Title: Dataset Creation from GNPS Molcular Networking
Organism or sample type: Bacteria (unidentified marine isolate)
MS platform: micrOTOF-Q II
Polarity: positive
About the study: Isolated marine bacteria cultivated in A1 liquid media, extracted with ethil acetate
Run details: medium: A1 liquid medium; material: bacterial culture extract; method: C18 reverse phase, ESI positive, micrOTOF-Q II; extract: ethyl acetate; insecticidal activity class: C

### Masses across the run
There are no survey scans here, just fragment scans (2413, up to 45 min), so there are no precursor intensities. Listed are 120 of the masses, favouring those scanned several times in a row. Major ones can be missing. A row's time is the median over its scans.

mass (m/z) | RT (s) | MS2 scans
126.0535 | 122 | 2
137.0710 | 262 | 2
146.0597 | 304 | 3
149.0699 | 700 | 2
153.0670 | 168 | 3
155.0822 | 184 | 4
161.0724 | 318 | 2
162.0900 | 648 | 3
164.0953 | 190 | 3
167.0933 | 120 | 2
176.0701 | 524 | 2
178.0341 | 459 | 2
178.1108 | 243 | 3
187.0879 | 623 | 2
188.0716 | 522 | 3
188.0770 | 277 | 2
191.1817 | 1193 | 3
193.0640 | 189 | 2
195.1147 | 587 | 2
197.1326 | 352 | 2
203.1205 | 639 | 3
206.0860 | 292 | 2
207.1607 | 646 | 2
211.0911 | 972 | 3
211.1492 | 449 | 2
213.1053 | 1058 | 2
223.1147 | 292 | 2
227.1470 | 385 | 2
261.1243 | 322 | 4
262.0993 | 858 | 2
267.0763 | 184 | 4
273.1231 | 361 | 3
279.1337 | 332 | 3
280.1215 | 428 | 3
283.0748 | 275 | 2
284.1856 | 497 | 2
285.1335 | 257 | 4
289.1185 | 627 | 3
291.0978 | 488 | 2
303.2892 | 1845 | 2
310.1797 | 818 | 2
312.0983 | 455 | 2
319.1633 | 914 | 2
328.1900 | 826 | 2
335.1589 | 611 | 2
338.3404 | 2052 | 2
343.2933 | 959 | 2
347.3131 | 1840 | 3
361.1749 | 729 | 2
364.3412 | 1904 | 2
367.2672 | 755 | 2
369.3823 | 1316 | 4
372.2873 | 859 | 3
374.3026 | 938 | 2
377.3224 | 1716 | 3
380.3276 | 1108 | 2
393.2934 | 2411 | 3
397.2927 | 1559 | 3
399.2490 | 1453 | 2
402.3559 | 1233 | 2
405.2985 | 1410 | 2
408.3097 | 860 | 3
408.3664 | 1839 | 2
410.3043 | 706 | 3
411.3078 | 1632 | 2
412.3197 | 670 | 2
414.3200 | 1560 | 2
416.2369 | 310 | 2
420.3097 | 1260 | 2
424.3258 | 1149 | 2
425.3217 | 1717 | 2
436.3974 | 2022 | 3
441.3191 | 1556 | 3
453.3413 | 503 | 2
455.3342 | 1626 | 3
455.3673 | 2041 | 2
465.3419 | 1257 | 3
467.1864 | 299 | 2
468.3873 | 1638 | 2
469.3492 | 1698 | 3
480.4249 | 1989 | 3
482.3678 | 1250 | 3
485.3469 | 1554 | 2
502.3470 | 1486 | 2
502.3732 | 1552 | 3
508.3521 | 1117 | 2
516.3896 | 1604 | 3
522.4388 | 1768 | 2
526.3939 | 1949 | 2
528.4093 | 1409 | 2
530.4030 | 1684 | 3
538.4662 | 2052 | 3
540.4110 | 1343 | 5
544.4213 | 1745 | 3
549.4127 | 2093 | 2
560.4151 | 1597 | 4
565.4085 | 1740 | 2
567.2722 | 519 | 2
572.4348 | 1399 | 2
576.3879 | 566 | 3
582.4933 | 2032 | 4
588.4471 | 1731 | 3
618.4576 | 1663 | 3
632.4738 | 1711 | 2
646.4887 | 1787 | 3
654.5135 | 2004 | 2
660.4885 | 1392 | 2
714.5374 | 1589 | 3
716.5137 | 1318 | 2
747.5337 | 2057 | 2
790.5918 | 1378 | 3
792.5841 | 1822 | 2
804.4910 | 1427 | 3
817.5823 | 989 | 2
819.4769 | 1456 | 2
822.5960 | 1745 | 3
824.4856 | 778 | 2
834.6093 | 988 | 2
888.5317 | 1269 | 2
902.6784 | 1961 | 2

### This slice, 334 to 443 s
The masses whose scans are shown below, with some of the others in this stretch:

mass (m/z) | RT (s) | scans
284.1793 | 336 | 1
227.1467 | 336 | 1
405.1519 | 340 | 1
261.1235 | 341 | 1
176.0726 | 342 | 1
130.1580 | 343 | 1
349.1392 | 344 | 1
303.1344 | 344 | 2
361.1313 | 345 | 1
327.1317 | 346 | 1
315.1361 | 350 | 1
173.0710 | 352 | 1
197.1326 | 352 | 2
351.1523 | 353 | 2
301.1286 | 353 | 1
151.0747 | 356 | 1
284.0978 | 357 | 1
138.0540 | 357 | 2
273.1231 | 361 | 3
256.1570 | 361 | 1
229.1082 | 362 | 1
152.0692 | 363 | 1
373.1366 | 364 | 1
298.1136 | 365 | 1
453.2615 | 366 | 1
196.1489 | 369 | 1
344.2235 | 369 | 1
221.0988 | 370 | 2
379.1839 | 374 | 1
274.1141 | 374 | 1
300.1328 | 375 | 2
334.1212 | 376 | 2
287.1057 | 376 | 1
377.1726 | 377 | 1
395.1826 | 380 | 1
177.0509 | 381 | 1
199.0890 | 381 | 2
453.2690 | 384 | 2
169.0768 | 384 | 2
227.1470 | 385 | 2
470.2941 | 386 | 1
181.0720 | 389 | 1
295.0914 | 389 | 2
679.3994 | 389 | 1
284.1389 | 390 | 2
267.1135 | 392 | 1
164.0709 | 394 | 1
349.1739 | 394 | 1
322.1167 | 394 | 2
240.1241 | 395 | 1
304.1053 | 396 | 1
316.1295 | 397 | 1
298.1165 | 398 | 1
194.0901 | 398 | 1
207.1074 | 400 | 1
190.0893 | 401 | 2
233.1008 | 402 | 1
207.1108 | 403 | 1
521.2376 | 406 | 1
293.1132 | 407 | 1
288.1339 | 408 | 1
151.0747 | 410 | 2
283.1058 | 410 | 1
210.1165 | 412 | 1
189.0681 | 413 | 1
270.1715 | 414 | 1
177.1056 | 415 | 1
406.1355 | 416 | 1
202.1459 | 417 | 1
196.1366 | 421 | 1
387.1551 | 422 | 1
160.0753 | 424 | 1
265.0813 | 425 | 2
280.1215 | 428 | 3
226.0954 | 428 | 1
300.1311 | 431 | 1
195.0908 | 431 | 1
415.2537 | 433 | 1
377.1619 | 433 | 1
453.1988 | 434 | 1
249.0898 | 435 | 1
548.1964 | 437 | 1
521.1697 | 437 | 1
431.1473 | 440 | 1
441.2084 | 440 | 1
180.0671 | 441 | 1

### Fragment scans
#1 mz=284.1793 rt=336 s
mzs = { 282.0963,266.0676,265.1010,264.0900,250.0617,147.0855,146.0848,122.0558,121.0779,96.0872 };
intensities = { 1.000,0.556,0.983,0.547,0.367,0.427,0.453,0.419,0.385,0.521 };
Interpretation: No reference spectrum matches. No confident formula.

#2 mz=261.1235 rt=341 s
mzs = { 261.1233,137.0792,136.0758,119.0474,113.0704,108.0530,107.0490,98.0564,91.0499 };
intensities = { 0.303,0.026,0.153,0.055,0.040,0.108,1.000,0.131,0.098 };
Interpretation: [M+H]+ of C14H16N2O3. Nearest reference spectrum cyclo(tyrosyl-prolyl), O=C1C(Cc2ccc(O)cc2)N=C(O)C2CCCN12; the fit is partial, so an isomer is as likely.
Assigned peaks:
261.1233 C14H17N2O3+ (precursor)
136.0758 C8H10NO+
119.0474 C8H7O+
113.0704 C5H9N2O+
107.0490 C7H7O+
91.0499 C2H7N2O2+

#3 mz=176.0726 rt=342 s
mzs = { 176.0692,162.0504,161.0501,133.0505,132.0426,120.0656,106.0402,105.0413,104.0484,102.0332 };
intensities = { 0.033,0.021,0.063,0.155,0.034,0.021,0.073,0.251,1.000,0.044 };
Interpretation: Likely formula C10H9NO2 ([M+H]+, ion C10H10NO2+).
Assigned peaks:
176.0692 C10H10NO2+ (precursor)
104.0484 C7H6N+ (C3H4O2 lost)
102.0332 C7H4N+ (C3H6O2 lost)

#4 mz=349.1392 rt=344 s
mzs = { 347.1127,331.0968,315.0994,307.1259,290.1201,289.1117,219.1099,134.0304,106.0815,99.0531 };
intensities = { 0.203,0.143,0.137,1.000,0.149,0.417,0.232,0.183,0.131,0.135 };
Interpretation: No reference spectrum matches. No confident formula. Precursor loses C2H2O to 307.1259.

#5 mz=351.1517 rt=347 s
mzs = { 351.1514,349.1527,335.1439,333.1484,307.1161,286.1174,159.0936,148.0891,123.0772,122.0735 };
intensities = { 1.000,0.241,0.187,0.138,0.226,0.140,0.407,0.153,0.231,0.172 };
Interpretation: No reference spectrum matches. No confident formula.

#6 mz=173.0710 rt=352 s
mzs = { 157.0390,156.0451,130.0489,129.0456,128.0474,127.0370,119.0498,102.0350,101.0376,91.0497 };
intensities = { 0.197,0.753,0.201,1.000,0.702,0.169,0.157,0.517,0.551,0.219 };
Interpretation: Likely formula C10H8N2O ([M+H]+, ion C10H9N2O+).
Assigned peaks:
157.0390 C9H5N2O+ (CH4 lost)
156.0451 C10H6NO+ (NH3 lost)
129.0456 C8H5N2+ (C2H4O lost)
128.0474 C9H6N+ (CH3NO lost)
119.0498 C8H7O+ (C2H2N2 lost)
102.0350 C7H4N+ (C3H5NO lost)
101.0376 C8H5+ (C2H4N2O lost)

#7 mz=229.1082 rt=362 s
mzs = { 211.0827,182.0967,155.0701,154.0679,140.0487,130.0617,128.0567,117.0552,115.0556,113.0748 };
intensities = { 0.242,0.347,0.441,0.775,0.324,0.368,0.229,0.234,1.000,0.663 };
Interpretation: Possibly a dimer of the ion at 115.0556. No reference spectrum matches. No confident formula.

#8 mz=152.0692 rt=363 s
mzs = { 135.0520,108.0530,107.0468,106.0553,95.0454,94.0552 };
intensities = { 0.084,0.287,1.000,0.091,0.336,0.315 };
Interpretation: Best ion formula, uncertain: C8H10NO2+. A better scan would help confirm this.
Assigned peaks:
107.0468 C7H7O+ (CH3NO lost)

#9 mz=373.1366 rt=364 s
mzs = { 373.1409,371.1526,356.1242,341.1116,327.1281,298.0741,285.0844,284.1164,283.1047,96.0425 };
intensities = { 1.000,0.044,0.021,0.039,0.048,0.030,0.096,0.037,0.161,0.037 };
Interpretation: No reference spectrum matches. No confident formula. Precursor loses CH4O to 341.1116, CH2O2 to 327.1281.

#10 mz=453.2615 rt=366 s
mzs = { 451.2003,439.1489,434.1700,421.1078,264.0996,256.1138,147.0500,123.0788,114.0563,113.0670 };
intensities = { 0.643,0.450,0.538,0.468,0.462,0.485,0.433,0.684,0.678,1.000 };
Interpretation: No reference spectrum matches. No confident formula. Low-mass fragments fit 114.0563 C5H8NO2+.

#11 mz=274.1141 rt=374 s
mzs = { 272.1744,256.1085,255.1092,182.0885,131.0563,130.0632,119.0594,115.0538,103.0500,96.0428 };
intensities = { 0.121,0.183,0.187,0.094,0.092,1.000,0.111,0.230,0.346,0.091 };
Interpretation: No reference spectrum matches. No confident formula.

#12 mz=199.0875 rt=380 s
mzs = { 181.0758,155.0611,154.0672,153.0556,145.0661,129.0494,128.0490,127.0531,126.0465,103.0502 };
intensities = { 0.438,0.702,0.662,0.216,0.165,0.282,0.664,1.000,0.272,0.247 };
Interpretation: Likely formula C12H10N2O ([M+H]+, ion C12H11N2O+).
Assigned peaks:
181.0758 C12H9N2+ (H2O lost)
155.0611 C10H7N2+ (C2H4O lost)
128.0490 C9H6N+ (C3H5NO lost)
127.0531 C10H7+ (C2H4N2O lost)

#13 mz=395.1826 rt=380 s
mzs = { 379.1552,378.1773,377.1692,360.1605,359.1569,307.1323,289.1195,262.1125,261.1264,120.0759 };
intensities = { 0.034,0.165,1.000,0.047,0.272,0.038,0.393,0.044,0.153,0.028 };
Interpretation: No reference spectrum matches. No confident formula. Precursor loses H2O to 377.1692, 2 H2O to 359.1569.

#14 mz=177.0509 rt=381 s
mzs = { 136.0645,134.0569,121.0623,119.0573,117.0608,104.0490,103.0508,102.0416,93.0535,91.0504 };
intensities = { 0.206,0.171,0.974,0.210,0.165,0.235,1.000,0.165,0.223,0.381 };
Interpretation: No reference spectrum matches. No confident formula. Precursor loses C2H2O3 to 103.0508, C3H2O3 to 91.0504. Low-mass fragments fit 93.0535 C3H9O3+.

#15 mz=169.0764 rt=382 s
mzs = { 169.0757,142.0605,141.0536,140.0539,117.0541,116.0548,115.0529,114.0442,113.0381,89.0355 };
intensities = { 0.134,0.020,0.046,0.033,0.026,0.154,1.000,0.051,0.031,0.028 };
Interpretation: Likely formula C11H8N2 ([M+H]+, ion C11H9N2+).
Structure candidates for C11H8N2 [M+H]+, most likely first:
Norharman, c1ccc2c(c1)[nH]c1cnccc12: 0.06
Carboline, c1ccc2c(c1)[nH]c1ncccc12: 0.05
other: 0.89
Assigned peaks:
169.0757 C11H9N2+ (precursor)
115.0529 C9H7+ (C2H2N2 lost)

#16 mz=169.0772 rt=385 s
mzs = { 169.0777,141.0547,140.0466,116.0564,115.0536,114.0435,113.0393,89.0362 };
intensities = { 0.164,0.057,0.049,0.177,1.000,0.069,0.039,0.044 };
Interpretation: Likely formula C11H8N2 ([M+H]+, ion C11H9N2+). Likely class: Indoles and derivatives.
Structure candidates for C11H8N2 [M+H]+, most likely first:
Norharman, c1ccc2c(c1)[nH]c1cnccc12: 0.06
Carboline, c1ccc2c(c1)[nH]c1ncccc12: 0.05
other: 0.89
Assigned peaks:
115.0536 C9H7+ (C2H2N2 lost)

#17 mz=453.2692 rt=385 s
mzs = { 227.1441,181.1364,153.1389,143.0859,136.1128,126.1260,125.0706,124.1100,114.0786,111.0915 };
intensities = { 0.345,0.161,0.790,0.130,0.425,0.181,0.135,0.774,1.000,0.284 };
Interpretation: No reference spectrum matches. No confident formula. Low-mass fragments fit 153.1389 C9H17N2+, 136.1128 C9H14N+, 126.1260 C8H16N+.

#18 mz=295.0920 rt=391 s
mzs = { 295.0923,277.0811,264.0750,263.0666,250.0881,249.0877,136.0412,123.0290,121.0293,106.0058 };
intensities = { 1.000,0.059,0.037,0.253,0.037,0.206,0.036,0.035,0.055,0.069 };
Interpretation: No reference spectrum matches. No confident formula. Precursor loses H2O to 277.0811, CH4O to 263.0666.

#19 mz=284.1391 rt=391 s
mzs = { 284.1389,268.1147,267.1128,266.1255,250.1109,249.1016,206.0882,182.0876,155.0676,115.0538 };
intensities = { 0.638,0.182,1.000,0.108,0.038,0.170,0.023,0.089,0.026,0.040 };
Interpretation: Likely metal adduct ion.

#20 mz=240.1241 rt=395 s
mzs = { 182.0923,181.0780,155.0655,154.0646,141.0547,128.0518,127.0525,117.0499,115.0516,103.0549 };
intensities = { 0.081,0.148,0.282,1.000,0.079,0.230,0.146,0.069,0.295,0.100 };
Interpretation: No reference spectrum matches. Candidate ion formulas, none certain: C12H18NO4+, score 0.24.

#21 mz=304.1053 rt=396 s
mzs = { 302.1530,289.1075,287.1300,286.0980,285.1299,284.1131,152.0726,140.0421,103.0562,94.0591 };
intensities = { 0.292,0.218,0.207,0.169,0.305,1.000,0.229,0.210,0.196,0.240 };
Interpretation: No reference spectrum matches. No confident formula.

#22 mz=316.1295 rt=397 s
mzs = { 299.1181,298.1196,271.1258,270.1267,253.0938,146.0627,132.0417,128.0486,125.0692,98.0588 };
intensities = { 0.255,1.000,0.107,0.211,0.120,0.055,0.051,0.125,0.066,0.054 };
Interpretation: Likely formula C16H17N3O4 ([M+H]+, ion C16H18N3O4+).
Structure candidates for C16H17N3O4 [M+H]+, most likely first:
Asperochramide D, O=C1NC(CC2(O)C(=O)Nc3ccccc32)C(=O)N2CCCC12: 0.19
O=C1C2CCCN2C(=O)C2(O)CC3(O)c4ccccc4NC3N12 (in silico): 0.03
O=C1C2C(O)C3(O)c4ccccc4NC3N2C(=O)C2CCCN12 (in silico): 0.03
other: 0.75
Assigned peaks:
298.1196 C16H16N3O3+ (H2O lost)
253.0938 C15H13N2O2+ (CH5NO2 lost)
128.0486 C9H6N+
125.0692 C6H9N2O+
98.0588 C5H8NO+

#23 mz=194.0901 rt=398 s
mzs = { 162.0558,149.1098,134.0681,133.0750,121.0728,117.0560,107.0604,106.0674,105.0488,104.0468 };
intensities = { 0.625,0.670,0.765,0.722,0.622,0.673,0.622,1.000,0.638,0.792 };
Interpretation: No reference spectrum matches. No confident formula. Precursor loses C2H4O2 to 134.0681.

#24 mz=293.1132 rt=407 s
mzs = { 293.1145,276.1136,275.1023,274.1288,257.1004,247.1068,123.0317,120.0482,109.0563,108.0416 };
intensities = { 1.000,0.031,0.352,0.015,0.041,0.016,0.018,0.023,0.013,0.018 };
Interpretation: Best ion formula, uncertain: C14H17N2O5+.
Structure candidates for C14H16N2O5 [M+H]+, most likely first:
COc1cc2nc(CCC(=O)O)c(=O)n(C)c2cc1OC: 0.14
other: 0.86
Assigned peaks:
293.1145 C14H17N2O5+ (precursor)
275.1023 C14H15N2O4+ (H2O lost)
247.1068 C13H15N2O3+ (CH2O2 lost)

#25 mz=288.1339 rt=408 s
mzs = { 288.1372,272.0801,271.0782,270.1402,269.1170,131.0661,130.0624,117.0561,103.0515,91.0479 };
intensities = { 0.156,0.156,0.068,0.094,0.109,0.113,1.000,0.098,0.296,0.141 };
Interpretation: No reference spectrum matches. Candidate ion formulas, none certain: C15H18N3O3+, score 0.69. Top candidate: [M+H]+ of C15H17N3O3. Under C15H18N3O3+: peaks explained: 103.0515 C3H7N2O2+, 91.0479 C2H7N2O2+.

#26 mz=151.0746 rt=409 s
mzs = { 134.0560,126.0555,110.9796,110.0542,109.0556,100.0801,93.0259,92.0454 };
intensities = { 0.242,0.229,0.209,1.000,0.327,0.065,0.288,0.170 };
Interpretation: Best ion formula, uncertain: C9H11O2+. A better scan would help confirm this. Some main peaks are unassigned, so the spectrum may be mixed.

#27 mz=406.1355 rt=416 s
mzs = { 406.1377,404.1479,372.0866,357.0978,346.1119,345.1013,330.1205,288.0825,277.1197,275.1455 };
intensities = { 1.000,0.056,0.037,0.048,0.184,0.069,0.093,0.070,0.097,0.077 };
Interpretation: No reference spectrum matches. No confident formula. Precursor loses C2H4O2 to 346.1119.

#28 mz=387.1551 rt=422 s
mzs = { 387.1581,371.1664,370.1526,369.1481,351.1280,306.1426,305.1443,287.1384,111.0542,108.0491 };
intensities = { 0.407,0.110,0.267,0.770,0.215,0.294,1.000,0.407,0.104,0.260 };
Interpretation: The ion is C24H20N4Na+. This ion alone may not settle the call.

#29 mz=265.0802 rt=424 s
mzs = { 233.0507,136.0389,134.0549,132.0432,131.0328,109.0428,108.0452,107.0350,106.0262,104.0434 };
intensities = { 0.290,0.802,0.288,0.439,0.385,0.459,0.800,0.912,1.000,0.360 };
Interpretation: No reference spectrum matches. No confident formula. Precursor loses CH4O to 233.0507, C5H7NO3 to 136.0389.

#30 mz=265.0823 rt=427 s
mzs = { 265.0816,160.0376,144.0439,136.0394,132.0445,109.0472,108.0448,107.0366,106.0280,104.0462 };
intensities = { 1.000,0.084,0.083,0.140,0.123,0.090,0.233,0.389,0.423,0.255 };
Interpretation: Best ion formula, uncertain: C12H13N2O5+.
Assigned peaks:
265.0816 C12H13N2O5+ (precursor)
160.0376 C9H6NO2+
144.0439 C9H6NO+
136.0394 C7H6NO2+
132.0445 C8H6NO+
108.0448 C6H6NO+
106.0280 C6H4NO+

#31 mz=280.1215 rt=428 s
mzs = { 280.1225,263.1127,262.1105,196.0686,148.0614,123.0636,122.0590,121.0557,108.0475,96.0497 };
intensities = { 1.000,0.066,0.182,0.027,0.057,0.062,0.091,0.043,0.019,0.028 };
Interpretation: Best ion formula, uncertain: C12H18N5OS+. A better scan would help confirm this.
Assigned peaks:
280.1225 C12H18N5OS+ (precursor)
262.1105 C12H16N5S+ (H2O lost)
148.0614 C6H6N5+
122.0590 C7H8NO+
108.0475 C3H10NOS+

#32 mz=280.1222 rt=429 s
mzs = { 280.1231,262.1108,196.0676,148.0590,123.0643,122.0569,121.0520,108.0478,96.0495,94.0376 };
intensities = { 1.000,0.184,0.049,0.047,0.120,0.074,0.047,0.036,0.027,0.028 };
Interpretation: Best ion formula, uncertain: C12H18N5OS+. A better scan would help confirm this.
Assigned peaks:
280.1231 C12H18N5OS+ (precursor)
262.1108 C12H16N5S+ (H2O lost)
123.0643 C5H7N4+
108.0478 C3H10NOS+
94.0376 C4H4N3+

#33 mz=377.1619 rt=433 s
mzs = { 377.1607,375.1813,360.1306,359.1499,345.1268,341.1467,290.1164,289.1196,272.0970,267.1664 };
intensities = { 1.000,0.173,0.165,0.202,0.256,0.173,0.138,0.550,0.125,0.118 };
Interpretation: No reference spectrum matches. No confident formula. Precursor loses NH3 to 360.1306, H2O to 359.1499.

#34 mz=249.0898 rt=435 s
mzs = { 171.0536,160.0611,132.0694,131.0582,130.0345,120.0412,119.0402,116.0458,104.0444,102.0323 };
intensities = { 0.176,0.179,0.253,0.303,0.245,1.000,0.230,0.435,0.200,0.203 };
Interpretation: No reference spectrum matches. Candidate ion formulas, none certain: C9H17N2O4S+, score 0.22.

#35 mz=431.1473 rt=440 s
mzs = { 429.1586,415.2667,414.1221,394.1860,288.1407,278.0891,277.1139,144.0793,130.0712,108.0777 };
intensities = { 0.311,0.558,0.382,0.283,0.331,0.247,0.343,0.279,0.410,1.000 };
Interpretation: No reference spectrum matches. No confident formula. Precursor loses NH3 to 414.1221.

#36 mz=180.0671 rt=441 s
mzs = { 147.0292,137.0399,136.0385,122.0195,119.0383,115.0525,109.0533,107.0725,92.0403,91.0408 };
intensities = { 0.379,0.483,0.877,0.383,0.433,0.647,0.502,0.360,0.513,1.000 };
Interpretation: Best ion formula, uncertain: C9H10NO3+. Some main peaks are unassigned, so the spectrum may be mixed.

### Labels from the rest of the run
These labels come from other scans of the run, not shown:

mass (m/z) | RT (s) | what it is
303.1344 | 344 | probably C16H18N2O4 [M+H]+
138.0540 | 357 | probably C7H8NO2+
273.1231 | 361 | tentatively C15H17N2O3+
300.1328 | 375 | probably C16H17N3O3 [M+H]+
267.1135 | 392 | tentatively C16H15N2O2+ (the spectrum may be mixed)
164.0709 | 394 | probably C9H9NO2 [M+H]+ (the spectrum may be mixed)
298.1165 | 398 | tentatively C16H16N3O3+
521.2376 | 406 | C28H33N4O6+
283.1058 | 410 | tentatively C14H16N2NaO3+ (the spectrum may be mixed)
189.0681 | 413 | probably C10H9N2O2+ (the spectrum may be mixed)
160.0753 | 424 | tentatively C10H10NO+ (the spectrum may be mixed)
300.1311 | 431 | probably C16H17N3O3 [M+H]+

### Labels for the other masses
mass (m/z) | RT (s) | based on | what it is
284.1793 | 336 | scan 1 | unlabelled
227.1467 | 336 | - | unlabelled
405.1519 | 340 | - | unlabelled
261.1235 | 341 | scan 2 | tentatively cyclo(tyrosyl-prolyl) or an isomer, C14H16N2O3 [M+H]+
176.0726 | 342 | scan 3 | probably C10H9NO2 [M+H]+
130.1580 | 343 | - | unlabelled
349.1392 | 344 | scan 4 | unlabelled
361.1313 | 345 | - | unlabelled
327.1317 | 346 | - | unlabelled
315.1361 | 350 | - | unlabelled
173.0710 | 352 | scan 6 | probably C10H8N2O [M+H]+
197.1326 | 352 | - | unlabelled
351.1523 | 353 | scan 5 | unlabelled
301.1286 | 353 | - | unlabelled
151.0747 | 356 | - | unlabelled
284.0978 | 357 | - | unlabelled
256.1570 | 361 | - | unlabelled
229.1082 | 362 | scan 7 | unlabelled
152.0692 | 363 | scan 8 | tentatively C8H10NO2+
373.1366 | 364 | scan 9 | unlabelled
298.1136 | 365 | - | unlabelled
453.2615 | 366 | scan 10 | unlabelled
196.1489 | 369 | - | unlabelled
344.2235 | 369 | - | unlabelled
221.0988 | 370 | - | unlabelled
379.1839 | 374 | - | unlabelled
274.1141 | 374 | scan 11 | unlabelled
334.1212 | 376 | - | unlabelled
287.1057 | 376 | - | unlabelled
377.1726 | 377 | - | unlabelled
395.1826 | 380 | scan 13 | unlabelled
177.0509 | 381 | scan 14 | unlabelled
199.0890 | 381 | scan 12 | probably C12H10N2O [M+H]+
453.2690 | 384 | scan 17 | unlabelled
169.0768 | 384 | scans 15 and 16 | probably C11H8N2 [M+H]+
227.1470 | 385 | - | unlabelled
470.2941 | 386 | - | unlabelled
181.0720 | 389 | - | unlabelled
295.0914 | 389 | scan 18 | unlabelled
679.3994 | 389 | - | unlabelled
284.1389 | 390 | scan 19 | probably a metal adduct ion
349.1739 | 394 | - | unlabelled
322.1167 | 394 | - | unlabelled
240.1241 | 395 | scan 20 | unlabelled
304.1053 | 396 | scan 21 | unlabelled
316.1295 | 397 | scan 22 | probably C16H17N3O4 [M+H]+
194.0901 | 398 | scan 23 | unlabelled
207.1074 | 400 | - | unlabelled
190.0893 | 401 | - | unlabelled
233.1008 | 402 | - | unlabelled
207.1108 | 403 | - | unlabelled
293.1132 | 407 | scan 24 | tentatively C14H17N2O5+
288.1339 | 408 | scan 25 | unlabelled
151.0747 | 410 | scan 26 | tentatively C9H11O2+ (the spectrum may be mixed)
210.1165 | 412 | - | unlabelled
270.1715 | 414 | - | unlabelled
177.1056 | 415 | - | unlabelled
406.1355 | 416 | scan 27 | unlabelled
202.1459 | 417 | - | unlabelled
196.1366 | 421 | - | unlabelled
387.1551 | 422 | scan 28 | probably C24H20N4Na+
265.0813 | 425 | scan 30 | tentatively C12H13N2O5+
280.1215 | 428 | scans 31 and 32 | tentatively C12H18N5OS+
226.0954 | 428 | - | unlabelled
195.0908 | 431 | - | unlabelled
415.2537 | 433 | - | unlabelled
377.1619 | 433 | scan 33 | unlabelled
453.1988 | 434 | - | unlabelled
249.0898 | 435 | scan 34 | unlabelled
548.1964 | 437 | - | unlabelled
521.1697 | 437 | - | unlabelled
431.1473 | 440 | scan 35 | unlabelled
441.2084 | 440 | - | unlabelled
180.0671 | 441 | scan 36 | tentatively C9H10NO3+ (the spectrum may be mixed)